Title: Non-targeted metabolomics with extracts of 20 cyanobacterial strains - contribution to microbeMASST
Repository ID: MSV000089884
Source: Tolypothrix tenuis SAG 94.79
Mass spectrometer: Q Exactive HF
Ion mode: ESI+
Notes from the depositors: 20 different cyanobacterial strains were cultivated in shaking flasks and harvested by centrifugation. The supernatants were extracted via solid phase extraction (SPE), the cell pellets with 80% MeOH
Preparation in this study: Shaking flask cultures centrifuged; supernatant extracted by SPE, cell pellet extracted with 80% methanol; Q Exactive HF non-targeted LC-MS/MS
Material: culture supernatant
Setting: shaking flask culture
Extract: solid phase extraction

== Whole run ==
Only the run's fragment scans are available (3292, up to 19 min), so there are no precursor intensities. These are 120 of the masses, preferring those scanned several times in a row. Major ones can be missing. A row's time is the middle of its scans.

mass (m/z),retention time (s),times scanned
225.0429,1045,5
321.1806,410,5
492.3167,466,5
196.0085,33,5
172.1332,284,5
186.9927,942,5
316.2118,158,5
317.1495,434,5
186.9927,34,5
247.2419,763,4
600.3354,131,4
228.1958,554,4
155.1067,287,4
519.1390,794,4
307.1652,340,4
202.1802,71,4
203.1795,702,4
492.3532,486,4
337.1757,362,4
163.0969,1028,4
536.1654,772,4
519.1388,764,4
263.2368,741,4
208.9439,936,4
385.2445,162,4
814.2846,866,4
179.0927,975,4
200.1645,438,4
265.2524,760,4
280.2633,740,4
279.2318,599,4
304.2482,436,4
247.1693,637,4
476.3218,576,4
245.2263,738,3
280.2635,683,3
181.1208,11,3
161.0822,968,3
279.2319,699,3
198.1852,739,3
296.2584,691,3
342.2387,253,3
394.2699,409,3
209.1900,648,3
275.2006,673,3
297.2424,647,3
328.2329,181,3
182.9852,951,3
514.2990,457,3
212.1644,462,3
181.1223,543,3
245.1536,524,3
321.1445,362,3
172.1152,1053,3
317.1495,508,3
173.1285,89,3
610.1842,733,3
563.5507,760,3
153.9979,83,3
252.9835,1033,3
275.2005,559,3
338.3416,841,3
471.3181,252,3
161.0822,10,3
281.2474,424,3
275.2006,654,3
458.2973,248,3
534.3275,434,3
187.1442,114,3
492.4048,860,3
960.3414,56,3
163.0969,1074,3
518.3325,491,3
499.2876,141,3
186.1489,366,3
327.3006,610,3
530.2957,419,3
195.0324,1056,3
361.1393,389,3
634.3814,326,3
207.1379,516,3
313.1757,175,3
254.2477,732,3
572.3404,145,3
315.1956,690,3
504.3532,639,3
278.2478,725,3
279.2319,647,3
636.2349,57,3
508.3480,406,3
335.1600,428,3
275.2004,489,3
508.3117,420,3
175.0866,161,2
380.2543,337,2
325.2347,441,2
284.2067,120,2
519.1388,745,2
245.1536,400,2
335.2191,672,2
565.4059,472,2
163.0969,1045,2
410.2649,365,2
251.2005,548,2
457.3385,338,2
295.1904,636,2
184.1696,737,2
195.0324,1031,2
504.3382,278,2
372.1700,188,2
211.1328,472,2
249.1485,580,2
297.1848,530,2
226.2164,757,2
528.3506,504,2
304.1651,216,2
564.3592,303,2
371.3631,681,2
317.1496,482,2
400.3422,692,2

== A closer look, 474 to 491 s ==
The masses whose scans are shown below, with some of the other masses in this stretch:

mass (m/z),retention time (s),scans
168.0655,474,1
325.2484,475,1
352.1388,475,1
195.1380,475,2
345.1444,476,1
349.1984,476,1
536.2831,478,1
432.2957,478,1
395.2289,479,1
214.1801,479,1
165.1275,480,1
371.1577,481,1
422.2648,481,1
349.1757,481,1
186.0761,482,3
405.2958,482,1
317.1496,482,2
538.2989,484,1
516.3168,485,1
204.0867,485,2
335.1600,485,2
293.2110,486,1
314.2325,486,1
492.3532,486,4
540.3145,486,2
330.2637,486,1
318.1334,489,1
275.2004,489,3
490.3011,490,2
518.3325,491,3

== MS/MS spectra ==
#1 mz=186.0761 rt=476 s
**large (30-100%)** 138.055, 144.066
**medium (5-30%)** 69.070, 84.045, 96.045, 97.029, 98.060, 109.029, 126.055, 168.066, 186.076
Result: Composition C8H12NO4+; not identified further. Confidence 1.00.
Peak formulas, by exact mass: 69.070 C5H9+ | 84.045 C4H6NO+ | 96.045 C5H6NO+ | 97.029 C5H5O2+ | 98.060 C5H8NO+ | 109.029 C6H5O2+ | 126.055 C6H8NO2+ | 138.055 C7H8NO2+ | 144.066 C6H10NO3+ | 168.066 C8H10NO3+ | 186.076 C8H12NO4+ precursor

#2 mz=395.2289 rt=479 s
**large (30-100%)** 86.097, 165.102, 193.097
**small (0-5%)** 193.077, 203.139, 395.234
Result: Likely formula C19H30N4O5 ([M+H]+, ion C19H31N4O5+). Confidence 0.71.
Peak formulas, by exact mass: 86.097 C5H12N+ | 165.102 C9H13N2O+ | 193.077 C13H9N2+ | 193.097 C10H13N2O2+ | 203.139 C9H19N2O3+ | 395.234 C19H31N4O5+ precursor
Chance of each structure for C19H30N4O5 [M+H]+: JBIR-56, CCc1[nH]c(=O)c(C(C)C)nc1C(=O)NC(CC(C)C)C(=O)NC(C)C(=O)O: 39% | something else: 61%

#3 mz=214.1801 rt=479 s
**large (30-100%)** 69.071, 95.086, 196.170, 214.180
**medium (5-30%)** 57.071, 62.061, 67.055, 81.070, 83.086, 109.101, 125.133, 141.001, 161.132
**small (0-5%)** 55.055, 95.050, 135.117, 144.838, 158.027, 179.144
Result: Composition C12H24NO2+; not identified further. Confidence 1.00.
Peak formulas, by exact mass: 55.055 C4H7+ | 57.071 C4H9+ | 62.061 C2H8NO+ | 67.055 C5H7+ | 69.071 C5H9+ | 81.070 C6H9+ | 83.086 C6H11+ | 95.050 C6H7O+ | 95.086 C7H11+ | 109.101 C8H13+ | 125.133 C9H17+ | 135.117 C10H15+ | 161.132 C12H17+ | 179.144 C12H19O+ | 196.170 C12H22NO+ | 214.180 C12H24NO2+ precursor

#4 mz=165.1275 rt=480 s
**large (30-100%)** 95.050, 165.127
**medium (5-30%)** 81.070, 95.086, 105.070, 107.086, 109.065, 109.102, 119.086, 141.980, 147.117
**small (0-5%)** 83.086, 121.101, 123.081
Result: Composition C11H17O+; not identified further. Confidence 1.00.
Peak formulas, by exact mass: 81.070 C6H9+ | 83.086 C6H11+ | 95.050 C6H7O+ | 95.086 C7H11+ | 105.070 C8H9+ | 107.086 C8H11+ | 109.065 C7H9O+ | 109.102 C8H13+ | 119.086 C9H11+ | 121.101 C9H13+ | 123.081 C8H11O+ | 147.117 C11H15+ | 165.127 C11H17O+ precursor

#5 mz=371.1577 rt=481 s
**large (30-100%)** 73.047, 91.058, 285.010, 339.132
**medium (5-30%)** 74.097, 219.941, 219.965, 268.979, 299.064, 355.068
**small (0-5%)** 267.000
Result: Composition C18H24N2NaO5+; not identified further. Another ion of the same compound would help confirm this. Some main peaks are unassigned, so the spectrum may be mixed.

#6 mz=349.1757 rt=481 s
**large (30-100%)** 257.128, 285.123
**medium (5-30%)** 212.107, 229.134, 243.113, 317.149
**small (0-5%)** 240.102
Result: Likely formula C18H24N2O5 ([M+H]+, ion C18H25N2O5+). Confidence 0.92.
Peak formulas, by exact mass: 212.107 C14H14NO+ | 229.134 C14H17N2O+ | 240.102 C15H14NO2+ | 243.113 C14H15N2O2+ | 257.128 C15H17N2O2+ | 285.123 C16H17N2O3+

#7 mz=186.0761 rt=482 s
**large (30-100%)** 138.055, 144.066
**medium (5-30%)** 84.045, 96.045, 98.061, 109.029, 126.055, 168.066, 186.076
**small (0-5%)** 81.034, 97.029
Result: Composition C8H12NO4+; not identified further. Confidence 1.00. Likely class: Organooxygen compounds.
Peak formulas, by exact mass: 81.034 C5H5O+ | 84.045 C4H6NO+ | 96.045 C5H6NO+ | 97.029 C5H5O2+ | 98.061 C5H8NO+ | 109.029 C6H5O2+ | 126.055 C6H8NO2+ | 138.055 C7H8NO2+ | 144.066 C6H10NO3+ | 168.066 C8H10NO3+ | 186.076 C8H12NO4+ precursor

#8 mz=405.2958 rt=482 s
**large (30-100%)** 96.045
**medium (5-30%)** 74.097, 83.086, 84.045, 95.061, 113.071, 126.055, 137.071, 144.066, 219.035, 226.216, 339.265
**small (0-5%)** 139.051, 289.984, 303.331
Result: Likely formula C20H40N2O6 ([M+H]+, ion C20H41N2O6+). Confidence 0.91.
Peak formulas, by exact mass: 74.097 C4H12N+ | 83.086 C6H11+ | 84.045 C4H6NO+ | 95.061 C5H7N2+ | 96.045 C5H6NO+ | 113.071 C5H9N2O+ | 126.055 C6H8NO2+ | 137.071 C7H9N2O+ | 139.051 C6H7N2O2+ | 144.066 C6H10NO3+ | 226.216 C14H28NO+ | 339.265 C19H35N2O3+

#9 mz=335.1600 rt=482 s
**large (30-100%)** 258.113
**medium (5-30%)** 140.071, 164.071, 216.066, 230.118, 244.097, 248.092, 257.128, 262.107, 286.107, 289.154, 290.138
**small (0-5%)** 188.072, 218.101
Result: Ion formula probably C17H23N2O5+. Confidence 0.51.
Peak formulas, by exact mass: 140.071 C7H10NO2+ | 164.071 C9H10NO2+ | 188.072 C11H10NO2+ | 216.066 C12H10NO3+ | 230.118 C14H16NO2+ | 244.097 C14H14NO3+ | 248.092 C13H14NO4+ | 257.128 C15H17N2O2+ | 258.113 C15H16NO3+ | 262.107 C14H16NO4+ | 286.107 C16H16NO4+

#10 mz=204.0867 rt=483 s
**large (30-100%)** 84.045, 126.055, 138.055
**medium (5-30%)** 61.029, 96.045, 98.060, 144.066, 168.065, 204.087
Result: Composition C8H14NO5+; not identified further. Confidence 1.00. Likely class: Organooxygen compounds.
Peak formulas, by exact mass: 61.029 C2H5O2+ | 84.045 C4H6NO+ | 96.045 C5H6NO+ | 98.060 C5H8NO+ | 126.055 C6H8NO2+ | 138.055 C7H8NO2+ | 144.066 C6H10NO3+ | 168.065 C8H10NO3+ | 204.087 C8H14NO5+ precursor

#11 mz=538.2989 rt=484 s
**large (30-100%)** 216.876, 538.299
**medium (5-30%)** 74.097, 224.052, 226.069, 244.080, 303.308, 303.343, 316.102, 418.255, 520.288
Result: Composition C26H45NNaO9+; not identified further. Another ion of the same compound would help confirm this. Confidence 0.93.
Peak formulas, by exact mass: 74.097 C4H12N+ | 226.069 C8H13NNaO5+ | 244.080 C8H15NNaO6+ | 316.102 C11H19NNaO8+ | 520.288 C26H43NNaO8+ | 538.299 C26H45NNaO9+ precursor

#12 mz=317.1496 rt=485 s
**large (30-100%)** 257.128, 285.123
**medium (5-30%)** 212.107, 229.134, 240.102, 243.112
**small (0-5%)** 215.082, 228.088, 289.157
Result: Composition C17H21N2O4+; not identified further. Confidence 0.99.
Peak formulas, by exact mass: 212.107 C14H14NO+ | 215.082 C12H11N2O2+ | 229.134 C14H17N2O+ | 240.102 C15H14NO2+ | 243.112 C14H15N2O2+ | 257.128 C15H17N2O2+ | 285.123 C16H17N2O3+

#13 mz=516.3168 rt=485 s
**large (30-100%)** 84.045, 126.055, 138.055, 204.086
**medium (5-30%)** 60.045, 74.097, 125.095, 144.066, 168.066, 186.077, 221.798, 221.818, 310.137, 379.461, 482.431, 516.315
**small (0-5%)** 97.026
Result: Composition C26H46NO9+; not identified further. Confidence 0.95. Likely class: Organooxygen compounds.
Peak formulas, by exact mass: 60.045 C2H6NO+ | 74.097 C4H12N+ | 84.045 C4H6NO+ | 126.055 C6H8NO2+ | 138.055 C7H8NO2+ | 144.066 C6H10NO3+ | 168.066 C8H10NO3+ | 186.077 C8H12NO4+ | 204.086 C8H14NO5+ | 516.315 C26H46NO9+ precursor

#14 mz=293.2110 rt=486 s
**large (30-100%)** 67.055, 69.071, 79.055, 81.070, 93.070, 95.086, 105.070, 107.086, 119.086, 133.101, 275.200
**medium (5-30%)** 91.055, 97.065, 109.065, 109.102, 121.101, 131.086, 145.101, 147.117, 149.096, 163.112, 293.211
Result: Composition C18H29O3+; not identified further. Confidence 1.00. Likely class: Fatty Acyls.
Peak formulas, by exact mass: 67.055 C5H7+ | 69.071 C5H9+ | 79.055 C6H7+ | 81.070 C6H9+ | 91.055 C7H7+ | 93.070 C7H9+ | 95.086 C7H11+ | 97.065 C6H9O+ | 105.070 C8H9+ | 107.086 C8H11+ | 109.065 C7H9O+ | 109.102 C8H13+ | 119.086 C9H11+ | 121.101 C9H13+ | 131.086 C10H11+ | 133.101 C10H13+ | 145.101 C11H13+ | 147.117 C11H15+ | 149.096 C10H13O+ | 163.112 C11H15O+ | 275.200 C18H27O2+ | 293.211 C18H29O3+ precursor

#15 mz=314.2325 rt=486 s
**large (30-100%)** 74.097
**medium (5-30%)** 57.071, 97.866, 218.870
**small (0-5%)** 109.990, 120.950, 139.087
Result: Composition C17H32NO4+; not identified further. Confidence 0.91.
Peak formulas, by exact mass: 57.071 C4H9+ | 74.097 C4H12N+

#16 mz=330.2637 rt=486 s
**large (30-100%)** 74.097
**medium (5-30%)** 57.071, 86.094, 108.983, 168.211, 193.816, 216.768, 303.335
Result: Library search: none. Formula candidates: C18H36NO4+, score 0.41. By mass alone: 74.097 C4H12N+.

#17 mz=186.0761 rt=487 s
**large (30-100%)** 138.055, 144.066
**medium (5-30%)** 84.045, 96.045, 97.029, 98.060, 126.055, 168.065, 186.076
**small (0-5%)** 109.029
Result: Composition C8H12NO4+; not identified further. Confidence 1.00. Likely class: Organooxygen compounds.
Peak formulas, by exact mass: 84.045 C4H6NO+ | 96.045 C5H6NO+ | 97.029 C5H5O2+ | 98.060 C5H8NO+ | 109.029 C6H5O2+ | 126.055 C6H8NO2+ | 138.055 C7H8NO2+ | 144.066 C6H10NO3+ | 168.065 C8H10NO3+ | 186.076 C8H12NO4+ precursor

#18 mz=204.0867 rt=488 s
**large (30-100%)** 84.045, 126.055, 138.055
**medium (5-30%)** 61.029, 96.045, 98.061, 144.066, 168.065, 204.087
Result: Composition C8H14NO5+; not identified further. Confidence 1.00. Likely class: Organooxygen compounds.
Peak formulas, by exact mass: 61.029 C2H5O2+ | 84.045 C4H6NO+ | 96.045 C5H6NO+ | 98.061 C5H8NO+ | 126.055 C6H8NO2+ | 138.055 C7H8NO2+ | 144.066 C6H10NO3+ | 168.065 C8H10NO3+ | 204.087 C8H14NO5+ precursor

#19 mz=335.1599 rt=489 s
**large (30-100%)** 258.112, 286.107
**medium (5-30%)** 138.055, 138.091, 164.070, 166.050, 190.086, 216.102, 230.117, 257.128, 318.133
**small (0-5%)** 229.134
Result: Composition C17H23N2O5+; not identified further. Confidence 1.00.
Peak formulas, by exact mass: 138.055 C7H8NO2+ | 138.091 C8H12NO+ | 164.070 C9H10NO2+ | 166.050 C8H8NO3+ | 190.086 C11H12NO2+ | 216.102 C13H14NO2+ | 229.134 C14H17N2O+ | 230.117 C14H16NO2+ | 258.112 C15H16NO3+ | 286.107 C16H16NO4+

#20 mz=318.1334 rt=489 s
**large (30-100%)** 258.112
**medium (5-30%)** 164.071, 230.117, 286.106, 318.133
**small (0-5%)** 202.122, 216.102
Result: Composition C17H20NO5+; not identified further. Confidence 0.99.
Peak formulas, by exact mass: 164.071 C9H10NO2+ | 202.122 C13H16NO+ | 216.102 C13H14NO2+ | 230.117 C14H16NO2+ | 258.112 C15H16NO3+ | 318.133 C17H20NO5+ precursor

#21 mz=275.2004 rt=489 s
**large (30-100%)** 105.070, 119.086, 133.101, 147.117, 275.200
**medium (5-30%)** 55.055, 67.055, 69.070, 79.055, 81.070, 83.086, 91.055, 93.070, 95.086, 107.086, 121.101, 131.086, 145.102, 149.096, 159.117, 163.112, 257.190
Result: Composition C18H27O2+; not identified further. Confidence 1.00. Likely class: Fatty Acyls.
Peak formulas, by exact mass: 55.055 C4H7+ | 67.055 C5H7+ | 69.070 C5H9+ | 79.055 C6H7+ | 81.070 C6H9+ | 83.086 C6H11+ | 91.055 C7H7+ | 93.070 C7H9+ | 95.086 C7H11+ | 105.070 C8H9+ | 107.086 C8H11+ | 119.086 C9H11+ | 121.101 C9H13+ | 131.086 C10H11+ | 133.101 C10H13+ | 145.102 C11H13+ | 147.117 C11H15+ | 149.096 C10H13O+ | 159.117 C12H15+ | 163.112 C11H15O+ | 257.190 C18H25O+ | 275.200 C18H27O2+ precursor

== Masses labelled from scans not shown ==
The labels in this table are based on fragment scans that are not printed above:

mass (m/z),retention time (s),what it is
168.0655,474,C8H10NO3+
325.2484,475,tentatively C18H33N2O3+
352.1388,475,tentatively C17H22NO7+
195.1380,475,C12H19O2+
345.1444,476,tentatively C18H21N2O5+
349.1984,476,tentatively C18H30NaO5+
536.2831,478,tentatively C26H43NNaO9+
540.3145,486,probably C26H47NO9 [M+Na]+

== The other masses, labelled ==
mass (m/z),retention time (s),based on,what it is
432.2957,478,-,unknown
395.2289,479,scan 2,probably C19H30N4O5 [M+H]+
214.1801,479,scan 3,C12H24NO2+
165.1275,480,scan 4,C11H17O+
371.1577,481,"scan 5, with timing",probably [M+Na]+ of the molecule that gives 349.1757 (C18H24N2O5)
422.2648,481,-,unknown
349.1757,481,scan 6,probably C18H24N2O5 [M+H]+
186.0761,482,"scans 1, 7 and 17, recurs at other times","C8H12NO4+ (perhaps background, or a peak's tail)"
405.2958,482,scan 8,probably C20H40N2O6 [M+H]+
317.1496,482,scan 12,C17H21N2O4+
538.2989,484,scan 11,probably C26H45NNaO9+
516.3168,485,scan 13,C26H46NO9+
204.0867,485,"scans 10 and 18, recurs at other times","C8H14NO5+ (perhaps background, or a peak's tail)"
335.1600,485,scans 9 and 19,tentatively C17H23N2O5+
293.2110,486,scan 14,C18H29O3+
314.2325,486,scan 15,C17H32NO4+
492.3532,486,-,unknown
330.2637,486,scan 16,unknown
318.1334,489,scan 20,C17H20NO5+
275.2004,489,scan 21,C18H27O2+
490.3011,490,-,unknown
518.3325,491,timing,probably [M+H]+ of the molecule that gives 540.3145 (C26H47NO9)

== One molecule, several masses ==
- At 481 s, 2 masses probably come from one molecule, C18H24N2O5: 349.1757 [M+H]+ and 371.1577 [M+Na]+.
- At 486 s, 2 masses probably come from one molecule, C26H47NO9: 540.3145 [M+Na]+ and 518.3325 [M+H]+.